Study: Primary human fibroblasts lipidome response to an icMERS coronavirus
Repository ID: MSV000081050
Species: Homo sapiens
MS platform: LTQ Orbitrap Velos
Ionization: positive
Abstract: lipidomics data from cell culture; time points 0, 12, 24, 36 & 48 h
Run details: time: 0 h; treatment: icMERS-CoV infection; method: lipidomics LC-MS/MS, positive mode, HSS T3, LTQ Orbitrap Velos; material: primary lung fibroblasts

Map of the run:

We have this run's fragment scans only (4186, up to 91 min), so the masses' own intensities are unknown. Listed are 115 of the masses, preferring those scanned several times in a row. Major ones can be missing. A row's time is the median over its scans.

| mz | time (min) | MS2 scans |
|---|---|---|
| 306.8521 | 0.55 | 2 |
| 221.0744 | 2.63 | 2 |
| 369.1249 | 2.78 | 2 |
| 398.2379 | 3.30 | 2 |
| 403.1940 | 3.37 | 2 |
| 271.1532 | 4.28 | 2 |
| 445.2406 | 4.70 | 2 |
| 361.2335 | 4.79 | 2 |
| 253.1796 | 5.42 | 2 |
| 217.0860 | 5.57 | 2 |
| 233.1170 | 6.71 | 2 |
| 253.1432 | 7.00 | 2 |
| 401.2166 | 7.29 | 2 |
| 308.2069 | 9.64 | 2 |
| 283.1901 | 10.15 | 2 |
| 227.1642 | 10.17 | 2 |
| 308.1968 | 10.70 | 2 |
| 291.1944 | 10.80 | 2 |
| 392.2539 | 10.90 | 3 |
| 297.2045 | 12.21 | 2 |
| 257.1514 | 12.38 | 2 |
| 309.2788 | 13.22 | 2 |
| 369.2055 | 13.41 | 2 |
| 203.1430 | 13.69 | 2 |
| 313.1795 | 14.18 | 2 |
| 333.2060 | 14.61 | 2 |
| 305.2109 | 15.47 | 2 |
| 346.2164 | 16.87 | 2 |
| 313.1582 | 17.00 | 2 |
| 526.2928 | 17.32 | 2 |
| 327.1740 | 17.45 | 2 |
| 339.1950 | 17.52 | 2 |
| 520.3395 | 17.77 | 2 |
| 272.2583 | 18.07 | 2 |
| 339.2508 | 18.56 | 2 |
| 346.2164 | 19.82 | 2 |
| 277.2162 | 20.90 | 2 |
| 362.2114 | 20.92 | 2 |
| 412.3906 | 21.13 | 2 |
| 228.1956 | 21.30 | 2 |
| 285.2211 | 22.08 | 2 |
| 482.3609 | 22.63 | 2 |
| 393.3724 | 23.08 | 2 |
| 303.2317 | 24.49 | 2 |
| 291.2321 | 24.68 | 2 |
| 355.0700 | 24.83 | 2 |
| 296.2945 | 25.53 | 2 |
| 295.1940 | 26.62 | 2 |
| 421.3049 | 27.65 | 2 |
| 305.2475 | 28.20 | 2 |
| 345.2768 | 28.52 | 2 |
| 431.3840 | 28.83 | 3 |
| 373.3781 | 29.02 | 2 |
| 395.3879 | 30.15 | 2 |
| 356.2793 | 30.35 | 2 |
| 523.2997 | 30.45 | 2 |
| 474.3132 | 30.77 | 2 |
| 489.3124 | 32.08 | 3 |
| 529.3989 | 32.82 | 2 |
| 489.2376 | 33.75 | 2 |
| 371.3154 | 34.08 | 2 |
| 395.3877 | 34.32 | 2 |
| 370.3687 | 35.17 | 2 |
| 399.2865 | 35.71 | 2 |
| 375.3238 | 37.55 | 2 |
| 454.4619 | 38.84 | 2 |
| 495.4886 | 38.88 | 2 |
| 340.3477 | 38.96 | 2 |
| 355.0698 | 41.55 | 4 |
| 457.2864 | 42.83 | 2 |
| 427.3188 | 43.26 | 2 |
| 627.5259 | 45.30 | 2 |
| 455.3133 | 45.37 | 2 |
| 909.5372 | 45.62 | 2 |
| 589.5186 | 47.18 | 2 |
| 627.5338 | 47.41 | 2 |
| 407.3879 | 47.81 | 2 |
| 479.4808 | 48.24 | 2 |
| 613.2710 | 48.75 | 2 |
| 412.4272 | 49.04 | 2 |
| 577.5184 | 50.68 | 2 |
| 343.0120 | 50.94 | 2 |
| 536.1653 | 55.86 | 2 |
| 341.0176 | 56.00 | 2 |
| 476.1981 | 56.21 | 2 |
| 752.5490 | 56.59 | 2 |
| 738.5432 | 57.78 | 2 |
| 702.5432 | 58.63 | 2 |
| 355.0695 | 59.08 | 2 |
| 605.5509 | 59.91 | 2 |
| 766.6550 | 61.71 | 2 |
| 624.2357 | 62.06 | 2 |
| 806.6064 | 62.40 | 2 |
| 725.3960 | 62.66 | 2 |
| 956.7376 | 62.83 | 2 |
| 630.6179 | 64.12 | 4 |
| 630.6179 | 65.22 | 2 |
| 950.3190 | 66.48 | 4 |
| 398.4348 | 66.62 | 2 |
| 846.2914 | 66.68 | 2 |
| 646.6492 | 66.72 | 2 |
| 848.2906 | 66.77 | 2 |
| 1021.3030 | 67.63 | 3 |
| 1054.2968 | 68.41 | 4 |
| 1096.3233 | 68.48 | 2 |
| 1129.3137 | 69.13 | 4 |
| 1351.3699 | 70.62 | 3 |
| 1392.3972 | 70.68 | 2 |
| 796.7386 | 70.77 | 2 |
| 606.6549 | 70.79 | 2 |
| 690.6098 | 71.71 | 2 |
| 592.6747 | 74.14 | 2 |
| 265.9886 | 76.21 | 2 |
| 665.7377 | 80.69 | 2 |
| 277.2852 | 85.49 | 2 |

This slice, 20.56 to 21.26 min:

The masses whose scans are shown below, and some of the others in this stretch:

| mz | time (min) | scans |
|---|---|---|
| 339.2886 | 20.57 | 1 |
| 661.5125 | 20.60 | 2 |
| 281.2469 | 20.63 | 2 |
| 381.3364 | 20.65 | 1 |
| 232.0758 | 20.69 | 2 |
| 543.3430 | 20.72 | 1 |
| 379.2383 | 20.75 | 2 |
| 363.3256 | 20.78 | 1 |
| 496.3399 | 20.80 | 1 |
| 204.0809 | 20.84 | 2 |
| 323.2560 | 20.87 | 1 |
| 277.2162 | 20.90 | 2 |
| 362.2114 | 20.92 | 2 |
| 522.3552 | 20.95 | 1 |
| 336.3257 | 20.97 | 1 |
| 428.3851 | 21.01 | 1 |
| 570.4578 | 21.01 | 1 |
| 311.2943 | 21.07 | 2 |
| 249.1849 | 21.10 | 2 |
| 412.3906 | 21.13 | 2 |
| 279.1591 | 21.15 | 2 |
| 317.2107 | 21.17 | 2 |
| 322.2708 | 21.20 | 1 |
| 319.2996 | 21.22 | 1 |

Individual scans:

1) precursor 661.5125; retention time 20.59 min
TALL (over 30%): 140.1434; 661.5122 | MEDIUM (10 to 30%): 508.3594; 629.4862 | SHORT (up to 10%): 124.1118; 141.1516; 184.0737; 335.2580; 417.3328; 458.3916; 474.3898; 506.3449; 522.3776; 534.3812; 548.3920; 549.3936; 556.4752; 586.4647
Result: Precursor loses CH4O to 629.4862. Small ions: 140.1434 C9H18N+, 124.1118 C8H14N+. Formula: undetermined. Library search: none.

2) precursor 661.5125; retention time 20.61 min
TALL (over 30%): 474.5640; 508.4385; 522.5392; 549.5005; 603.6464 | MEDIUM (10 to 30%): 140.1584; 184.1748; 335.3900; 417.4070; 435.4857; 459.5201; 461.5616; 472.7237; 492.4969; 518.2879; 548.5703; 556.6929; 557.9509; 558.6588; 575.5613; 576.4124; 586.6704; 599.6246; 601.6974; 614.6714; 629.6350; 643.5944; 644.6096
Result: Reads as inorganic or metal-containing ion. Estimated probability 0.65.

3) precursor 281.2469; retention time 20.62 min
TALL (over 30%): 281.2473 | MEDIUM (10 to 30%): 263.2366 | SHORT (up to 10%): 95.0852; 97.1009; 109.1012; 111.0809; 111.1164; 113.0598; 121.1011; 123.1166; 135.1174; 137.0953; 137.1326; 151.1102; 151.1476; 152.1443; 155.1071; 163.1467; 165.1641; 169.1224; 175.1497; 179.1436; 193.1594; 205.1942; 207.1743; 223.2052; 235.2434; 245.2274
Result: Composition C18H33O2+; not identified further. Estimated probability 1.00.
Peak formulas, by exact mass:
  281.2473: C18H33O2+ (precursor)
  263.2366: C18H31O+ (H2O lost)
  223.2052: C15H27O+ (C3H6O lost)
  207.1743: C14H23O+ (C4H10O lost)
  205.1942: C15H25+ (C3H8O2 lost)
  193.1594: C13H21O+ (C5H12O lost)
  179.1436: C12H19O+ (C6H14O lost)
  169.1224: C10H17O2+ (C8H16 lost)
  165.1641: C12H21+ (C6H12O2 lost)
  155.1071: C9H15O2+ (C9H18 lost)
  151.1476: C11H19+ (C7H14O2 lost)
  137.1326: C10H17+ (C8H16O2 lost)
  137.0953: C9H13O+ (C9H20O lost)
  135.1174: C10H15+ (C8H18O2 lost)
  123.1166: C9H15+ (C9H18O2 lost)
  121.1011: C9H13+ (C9H20O2 lost)
  113.0598: C6H9O2+ (C12H24 lost)
  111.1164: C8H15+ (C10H18O2 lost)
  111.0809: C7H11O+ (C11H22O lost)
  109.1012: C8H13+ (C10H20O2 lost)
  97.1009: C7H13+ (C11H20O2 lost)
  95.0852: C7H11+ (C11H22O2 lost)

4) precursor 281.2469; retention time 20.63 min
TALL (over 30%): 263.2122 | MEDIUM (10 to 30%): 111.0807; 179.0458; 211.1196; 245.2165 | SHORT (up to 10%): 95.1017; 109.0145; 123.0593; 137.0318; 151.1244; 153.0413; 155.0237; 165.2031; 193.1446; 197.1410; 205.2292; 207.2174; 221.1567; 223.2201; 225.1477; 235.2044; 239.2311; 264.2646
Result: Composition C18H33O2+; not identified further. A better scan would help confirm this. Some main peaks are unassigned, so the spectrum may be mixed.

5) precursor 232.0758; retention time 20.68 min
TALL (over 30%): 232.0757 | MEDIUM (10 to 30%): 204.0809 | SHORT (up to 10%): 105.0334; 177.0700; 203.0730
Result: [M+H-H2O]+ of C16H11NO2; a weak lead is 2-Cyano-3,3-diphenylacrylic acid, N#CC(C(=O)O)=C(c1ccccc1)c1ccccc1 or something close to it. Estimated probability 0.62. Class: Benzene and substituted derivatives.
Peak formulas, by exact mass:
  232.0757: C16H10NO+ (precursor)
  204.0809: C15H10N+ (CO lost)
  177.0700: C14H9+ (C2HNO lost)
  105.0334: C7H5O+ (C9H5N lost)
Structure candidates for C16H11NO2 [M+H-H2O]+, most likely first:
  2-Cyano-3,3-diphenylacrylic acid, N#CC(C(=O)O)=C(c1ccccc1)c1ccccc1 0.40
  something else 0.60

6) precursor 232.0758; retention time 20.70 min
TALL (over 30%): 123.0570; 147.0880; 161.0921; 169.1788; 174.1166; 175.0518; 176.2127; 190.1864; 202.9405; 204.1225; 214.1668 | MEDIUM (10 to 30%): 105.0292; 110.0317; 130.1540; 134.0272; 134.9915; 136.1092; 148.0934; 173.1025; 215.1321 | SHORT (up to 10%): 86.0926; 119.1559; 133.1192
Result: Composition C16H10NO+; not identified further. A better scan would help confirm this. Some main peaks are unassigned, so the spectrum may be mixed.

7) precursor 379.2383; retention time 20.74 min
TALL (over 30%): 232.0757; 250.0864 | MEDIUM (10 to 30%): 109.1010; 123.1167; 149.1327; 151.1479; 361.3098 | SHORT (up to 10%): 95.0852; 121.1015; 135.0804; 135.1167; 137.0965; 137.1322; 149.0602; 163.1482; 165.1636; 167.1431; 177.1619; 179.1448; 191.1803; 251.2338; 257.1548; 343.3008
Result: [M+NH4]+ of C24H27NO2; best candidate, uncertain: Octocrylene, CCCCC(CC)COC(=O)C(C#N)=C(c1ccccc1)c1ccccc1. Estimated probability 0.70.
Peak formulas, by exact mass:
  250.0864: C16H12NO2+ (C8H19N lost)
  191.1803: C14H23+ (C10H8N2O2 lost)
  167.1431: C11H19O+
  165.1636: C12H21+
  163.1482: C12H19+
  151.1479: C11H19+
  149.1327: C11H17+
  149.0602: C9H9O2+
  137.1322: C10H17+
  137.0965: C9H13O+
  135.1167: C10H15+
  135.0804: C9H11O+
  123.1167: C9H15+
  121.1015: C9H13+
  109.1010: C8H13+
  95.0852: C7H11+
Structure candidates for C24H27NO2 [M+NH4]+, most likely first:
  Octocrylene, CCCCC(CC)COC(=O)C(C#N)=C(c1ccccc1)c1ccccc1 0.70
  octan-2-yl 2-cyano-3,3-diphenylprop-2-enoate, CCCCCCC(C)OC(=O)C(C#N)=C(c1ccccc1)c1ccccc1 0.14
  octyl 2-cyano-3,3-diphenylprop-2-enoate, CCCCCCCCOC(=O)C(C#N)=C(c1ccccc1)c1ccccc1 0.03
  something else 0.13

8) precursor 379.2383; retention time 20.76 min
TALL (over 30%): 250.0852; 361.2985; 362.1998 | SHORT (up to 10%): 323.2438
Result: Ion formula probably C24H31N2O2+.

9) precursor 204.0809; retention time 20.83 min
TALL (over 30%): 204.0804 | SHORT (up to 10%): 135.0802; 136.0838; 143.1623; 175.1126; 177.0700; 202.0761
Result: Ion formula probably C15H10N+. A better scan would help confirm this.

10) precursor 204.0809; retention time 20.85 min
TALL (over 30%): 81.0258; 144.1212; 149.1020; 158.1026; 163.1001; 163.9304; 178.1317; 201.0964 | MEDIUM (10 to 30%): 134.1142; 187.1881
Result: Ion formula probably C15H10N+. A better scan would help confirm this.

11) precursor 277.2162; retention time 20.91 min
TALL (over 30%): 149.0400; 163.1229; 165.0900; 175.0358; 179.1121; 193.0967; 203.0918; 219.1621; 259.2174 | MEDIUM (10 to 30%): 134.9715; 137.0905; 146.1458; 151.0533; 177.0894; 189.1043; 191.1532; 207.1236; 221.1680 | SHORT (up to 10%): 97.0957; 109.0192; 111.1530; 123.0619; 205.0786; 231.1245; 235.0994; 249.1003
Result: Composition C18H29O2+; not identified further. A better scan would help confirm this. Some main peaks are unassigned, so the spectrum may be mixed.

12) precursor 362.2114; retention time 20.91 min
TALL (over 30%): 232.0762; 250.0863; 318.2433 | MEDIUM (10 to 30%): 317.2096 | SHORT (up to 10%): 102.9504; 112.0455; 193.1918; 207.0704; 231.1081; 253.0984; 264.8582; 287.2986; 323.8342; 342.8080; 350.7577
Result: [M+H]+ of C24H27NO2; best candidate, uncertain: Octocrylene, CCCCC(CC)COC(=O)C(C#N)=C(c1ccccc1)c1ccccc1. A better scan would help confirm this. Estimated probability 0.61.
Peak formulas, by exact mass:
  250.0863: C16H12NO2+ (C8H16 lost)
  232.0762: C16H10NO+ (C8H18O lost)
Structure candidates for C24H27NO2 [M+H]+, most likely first:
  Octocrylene, CCCCC(CC)COC(=O)C(C#N)=C(c1ccccc1)c1ccccc1 0.61
  something else 0.39

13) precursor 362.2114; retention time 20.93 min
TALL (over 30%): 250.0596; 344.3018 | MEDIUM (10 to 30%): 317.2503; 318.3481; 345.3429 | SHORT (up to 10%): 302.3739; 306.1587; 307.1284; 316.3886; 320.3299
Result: Composition C24H28NO2+; not identified further. A better scan would help confirm this. Some main peaks are unassigned, so the spectrum may be mixed.

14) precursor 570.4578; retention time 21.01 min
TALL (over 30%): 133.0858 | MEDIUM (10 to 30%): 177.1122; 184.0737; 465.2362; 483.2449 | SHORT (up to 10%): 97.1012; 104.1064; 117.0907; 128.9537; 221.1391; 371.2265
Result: Likely formula C29H60O9 ([M+NH4]+, ion C29H64NO9+). Estimated probability 0.85.
Peak formulas, by exact mass:
  371.2265: C16H35O9+ (C13H29N lost)
  221.1391: C10H21O5+
  177.1122: C8H17O4+
  133.0858: C6H13O3+
  117.0907: C6H13O2+
  97.1012: C7H13+
Structure candidates for C29H60O9 [M+NH4]+, most likely first:
  CCCCCCCCCCCCCOCCOCCOCCOCCOCCOCCOCCOCCO 0.43
  CCCCCCCCCCCC(C)OCCOCCOCCOCCOCCOCCOCCOCCO 0.15
  CC(C)CCCCCCCCCCOCCOCCOCCOCCOCCOCCOCCOCCO 0.05
  something else 0.37

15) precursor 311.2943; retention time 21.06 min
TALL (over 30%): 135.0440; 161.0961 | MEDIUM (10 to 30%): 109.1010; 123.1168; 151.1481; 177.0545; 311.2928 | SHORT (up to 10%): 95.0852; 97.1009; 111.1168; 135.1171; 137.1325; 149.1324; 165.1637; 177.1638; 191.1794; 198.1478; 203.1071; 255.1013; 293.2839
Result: Likely formula C20H38O2 ([M+H]+, ion C20H39O2+).

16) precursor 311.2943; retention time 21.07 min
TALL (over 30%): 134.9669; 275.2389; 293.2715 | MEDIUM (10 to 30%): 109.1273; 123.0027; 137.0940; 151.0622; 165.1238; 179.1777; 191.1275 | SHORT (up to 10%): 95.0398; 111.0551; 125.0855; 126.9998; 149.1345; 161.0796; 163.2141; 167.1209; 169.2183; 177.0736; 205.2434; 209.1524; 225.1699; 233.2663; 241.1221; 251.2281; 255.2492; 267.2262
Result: Composition C20H39O2+; not identified further. A better scan would help confirm this. Some main peaks are unassigned, so the spectrum may be mixed.

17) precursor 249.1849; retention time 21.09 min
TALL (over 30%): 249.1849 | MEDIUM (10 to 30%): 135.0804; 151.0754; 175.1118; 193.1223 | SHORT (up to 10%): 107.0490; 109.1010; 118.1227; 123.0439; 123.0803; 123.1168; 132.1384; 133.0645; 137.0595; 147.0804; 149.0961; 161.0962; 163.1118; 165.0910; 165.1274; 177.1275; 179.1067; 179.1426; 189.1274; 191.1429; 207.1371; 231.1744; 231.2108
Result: Likely formula C16H24O2 ([M+H]+, ion C16H25O2+). Estimated probability 0.96.
Peak formulas, by exact mass:
  249.1849: C16H25O2+ (precursor)
  231.1744: C16H23O+ (H2O lost)
  207.1371: C13H19O2+ (C3H6 lost)
  193.1223: C12H17O2+ (C4H8 lost)
  191.1429: C13H19O+ (C3H6O lost)
  189.1274: C13H17O+ (C3H8O lost)
  179.1426: C12H19O+ (C4H6O lost)
  179.1067: C11H15O2+ (C5H10 lost)
  177.1275: C12H17O+ (C4H8O lost)
  175.1118: C12H15O+ (C4H10O lost)
  165.1274: C11H17O+ (C5H8O lost)
  165.0910: C10H13O2+ (C6H12 lost)
  163.1118: C11H15O+ (C5H10O lost)
  161.0962: C11H13O+ (C5H12O lost)
  151.0754: C9H11O2+ (C7H14 lost)
  149.0961: C10H13O+ (C6H12O lost)
  147.0804: C10H11O+ (C6H14O lost)
  137.0595: C8H9O2+ (C8H16 lost)
  135.0804: C9H11O+ (C7H14O lost)
  133.0645: C9H9O+ (C7H16O lost)
  123.1168: C9H15+ (C7H10O2 lost)
  123.0803: C8H11O+ (C8H14O lost)
  123.0439: C7H7O2+ (C9H18 lost)
  109.1010: C8H13+ (C8H12O2 lost)
  107.0490: C7H7O+ (C9H18O lost)

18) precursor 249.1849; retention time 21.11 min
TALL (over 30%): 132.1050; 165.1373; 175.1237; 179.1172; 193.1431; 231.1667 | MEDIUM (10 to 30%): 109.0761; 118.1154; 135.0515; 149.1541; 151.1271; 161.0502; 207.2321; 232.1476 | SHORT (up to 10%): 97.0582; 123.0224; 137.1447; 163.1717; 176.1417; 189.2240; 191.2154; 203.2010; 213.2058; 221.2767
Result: Composition C16H25O2+; not identified further. A better scan would help confirm this. Some main peaks are unassigned, so the spectrum may be mixed.

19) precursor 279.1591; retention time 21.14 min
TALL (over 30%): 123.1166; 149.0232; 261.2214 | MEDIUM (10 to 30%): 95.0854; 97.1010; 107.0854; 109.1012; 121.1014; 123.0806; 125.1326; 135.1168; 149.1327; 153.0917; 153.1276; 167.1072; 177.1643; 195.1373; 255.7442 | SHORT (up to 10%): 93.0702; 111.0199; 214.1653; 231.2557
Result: Likely formula C16H22O4 ([M+H]+, ion C16H23O4+). Estimated probability 0.92.
Peak formulas, by exact mass:
  195.1373: C12H19O2+ (C4H4O2 lost)
  177.1643: C13H21+ (C3H2O4 lost)
  167.1072: C10H15O2+ (C6H8O2 lost)
  153.1276: C10H17O+ (C6H6O3 lost)
  153.0917: C9H13O2+ (C7H10O2 lost)
  149.1327: C11H17+ (C5H6O4 lost)
  149.0232: C8H5O3+ (C8H18O lost)
  135.1168: C10H15+ (C6H8O4 lost)
  125.1326: C9H17+ (C7H6O4 lost)
  123.1166: C9H15+ (C7H8O4 lost)
  123.0806: C8H11O+ (C8H12O3 lost)
  121.1014: C9H13+ (C7H10O4 lost)
  109.1012: C8H13+ (C8H10O4 lost)
  107.0854: C8H11+ (C8H12O4 lost)
  97.1010: C7H13+ (C9H10O4 lost)
  95.0854: C7H11+ (C9H12O4 lost)
  93.0702: C7H9+ (C9H14O4 lost)

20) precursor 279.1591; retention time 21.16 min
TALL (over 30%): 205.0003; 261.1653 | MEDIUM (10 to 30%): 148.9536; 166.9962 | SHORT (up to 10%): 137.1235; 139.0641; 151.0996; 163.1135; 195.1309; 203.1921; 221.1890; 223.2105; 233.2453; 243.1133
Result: Composition C16H23O4+; not identified further. A better scan would help confirm this. Some main peaks are unassigned, so the spectrum may be mixed.

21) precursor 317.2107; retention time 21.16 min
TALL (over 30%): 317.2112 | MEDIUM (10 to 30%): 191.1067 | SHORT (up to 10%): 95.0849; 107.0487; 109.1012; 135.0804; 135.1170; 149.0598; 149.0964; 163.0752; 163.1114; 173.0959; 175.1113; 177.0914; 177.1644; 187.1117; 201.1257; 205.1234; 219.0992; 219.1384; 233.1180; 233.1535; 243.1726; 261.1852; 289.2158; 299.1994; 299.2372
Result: Composition C20H29O3+; not identified further. Estimated probability 0.99.
Peak formulas, by exact mass:
  317.2112: C20H29O3+ (precursor)
  299.1994: C20H27O2+ (H2O lost)
  289.2158: C19H29O2+ (CO lost)
  261.1852: C17H25O2+ (C3H4O lost)
  233.1535: C15H21O2+ (C5H8O lost)
  233.1180: C14H17O3+ (C6H12 lost)
  219.1384: C14H19O2+ (C6H10O lost)
  191.1067: C12H15O2+ (C8H14O lost)
  187.1117: C13H15O+ (C7H14O2 lost)
  177.1644: C13H21+ (C7H8O3 lost)
  177.0914: C11H13O2+ (C9H16O lost)
  175.1113: C12H15O+ (C8H14O2 lost)
  173.0959: C12H13O+ (C8H16O2 lost)
  163.1114: C11H15O+ (C9H14O2 lost)
  163.0752: C10H11O2+ (C10H18O lost)
  149.0964: C10H13O+ (C10H16O2 lost)
  149.0598: C9H9O2+ (C11H20O lost)
  135.1170: C10H15+ (C10H14O3 lost)
  135.0804: C9H11O+ (C11H18O2 lost)
  109.1012: C8H13+
  107.0487: C7H7O+
  95.0849: C7H11+

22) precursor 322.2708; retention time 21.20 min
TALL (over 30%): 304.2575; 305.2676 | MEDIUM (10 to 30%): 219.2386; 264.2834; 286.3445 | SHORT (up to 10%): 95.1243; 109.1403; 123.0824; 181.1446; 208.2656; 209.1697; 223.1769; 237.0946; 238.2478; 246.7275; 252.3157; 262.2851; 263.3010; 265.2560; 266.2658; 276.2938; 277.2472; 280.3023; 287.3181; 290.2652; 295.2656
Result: Ion formula probably C18H37NNaO2+. Another ion of the same compound would help confirm this.

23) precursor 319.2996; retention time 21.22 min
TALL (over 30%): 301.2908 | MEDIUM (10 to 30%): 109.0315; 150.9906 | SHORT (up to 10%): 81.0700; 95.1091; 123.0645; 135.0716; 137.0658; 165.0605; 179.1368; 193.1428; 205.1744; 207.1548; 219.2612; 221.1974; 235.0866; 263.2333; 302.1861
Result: Composition C22H39O+; not identified further. A better scan would help confirm this.

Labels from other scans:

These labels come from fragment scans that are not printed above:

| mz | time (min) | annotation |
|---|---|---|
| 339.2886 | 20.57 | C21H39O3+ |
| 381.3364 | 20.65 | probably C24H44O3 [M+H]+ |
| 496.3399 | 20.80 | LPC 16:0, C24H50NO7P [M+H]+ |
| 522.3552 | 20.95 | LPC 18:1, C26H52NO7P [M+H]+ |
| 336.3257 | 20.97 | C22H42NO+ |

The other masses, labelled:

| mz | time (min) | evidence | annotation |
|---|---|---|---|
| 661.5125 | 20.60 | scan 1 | unknown |
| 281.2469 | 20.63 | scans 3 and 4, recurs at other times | C18H33O2+ (perhaps background, or a peak's tail) |
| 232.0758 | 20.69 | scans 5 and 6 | tentatively 2-Cyano-3,3-diphenylacrylic acid or an isomer, C16H11NO2 [M+H-H2O]+ |
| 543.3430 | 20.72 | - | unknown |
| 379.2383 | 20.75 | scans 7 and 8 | tentatively Octocrylene, C24H27NO2 [M+NH4]+, usually a lab contaminant |
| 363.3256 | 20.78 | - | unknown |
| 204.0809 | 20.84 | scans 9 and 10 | tentatively C15H10N+ |
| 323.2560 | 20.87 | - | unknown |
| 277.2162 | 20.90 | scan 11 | probably C18H29O2+ (the spectrum may be mixed) |
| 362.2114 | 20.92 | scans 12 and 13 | tentatively Octocrylene, C24H27NO2 [M+H]+, usually a lab contaminant |
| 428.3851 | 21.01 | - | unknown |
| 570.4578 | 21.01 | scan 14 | probably C29H60O9 [M+NH4]+ |
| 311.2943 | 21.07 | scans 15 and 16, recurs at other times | probably C20H38O2 [M+H]+ (perhaps background, or a peak's tail) |
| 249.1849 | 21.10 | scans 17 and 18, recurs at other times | probably C16H24O2 [M+H]+ (perhaps background, or a peak's tail) |
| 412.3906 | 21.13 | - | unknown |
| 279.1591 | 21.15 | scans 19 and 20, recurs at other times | probably C16H22O4 [M+H]+ (perhaps background, or a peak's tail) |
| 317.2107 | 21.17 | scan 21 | C20H29O3+ |
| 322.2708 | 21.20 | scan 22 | tentatively C18H37NNaO2+ |
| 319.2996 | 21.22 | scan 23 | probably C22H39O+ |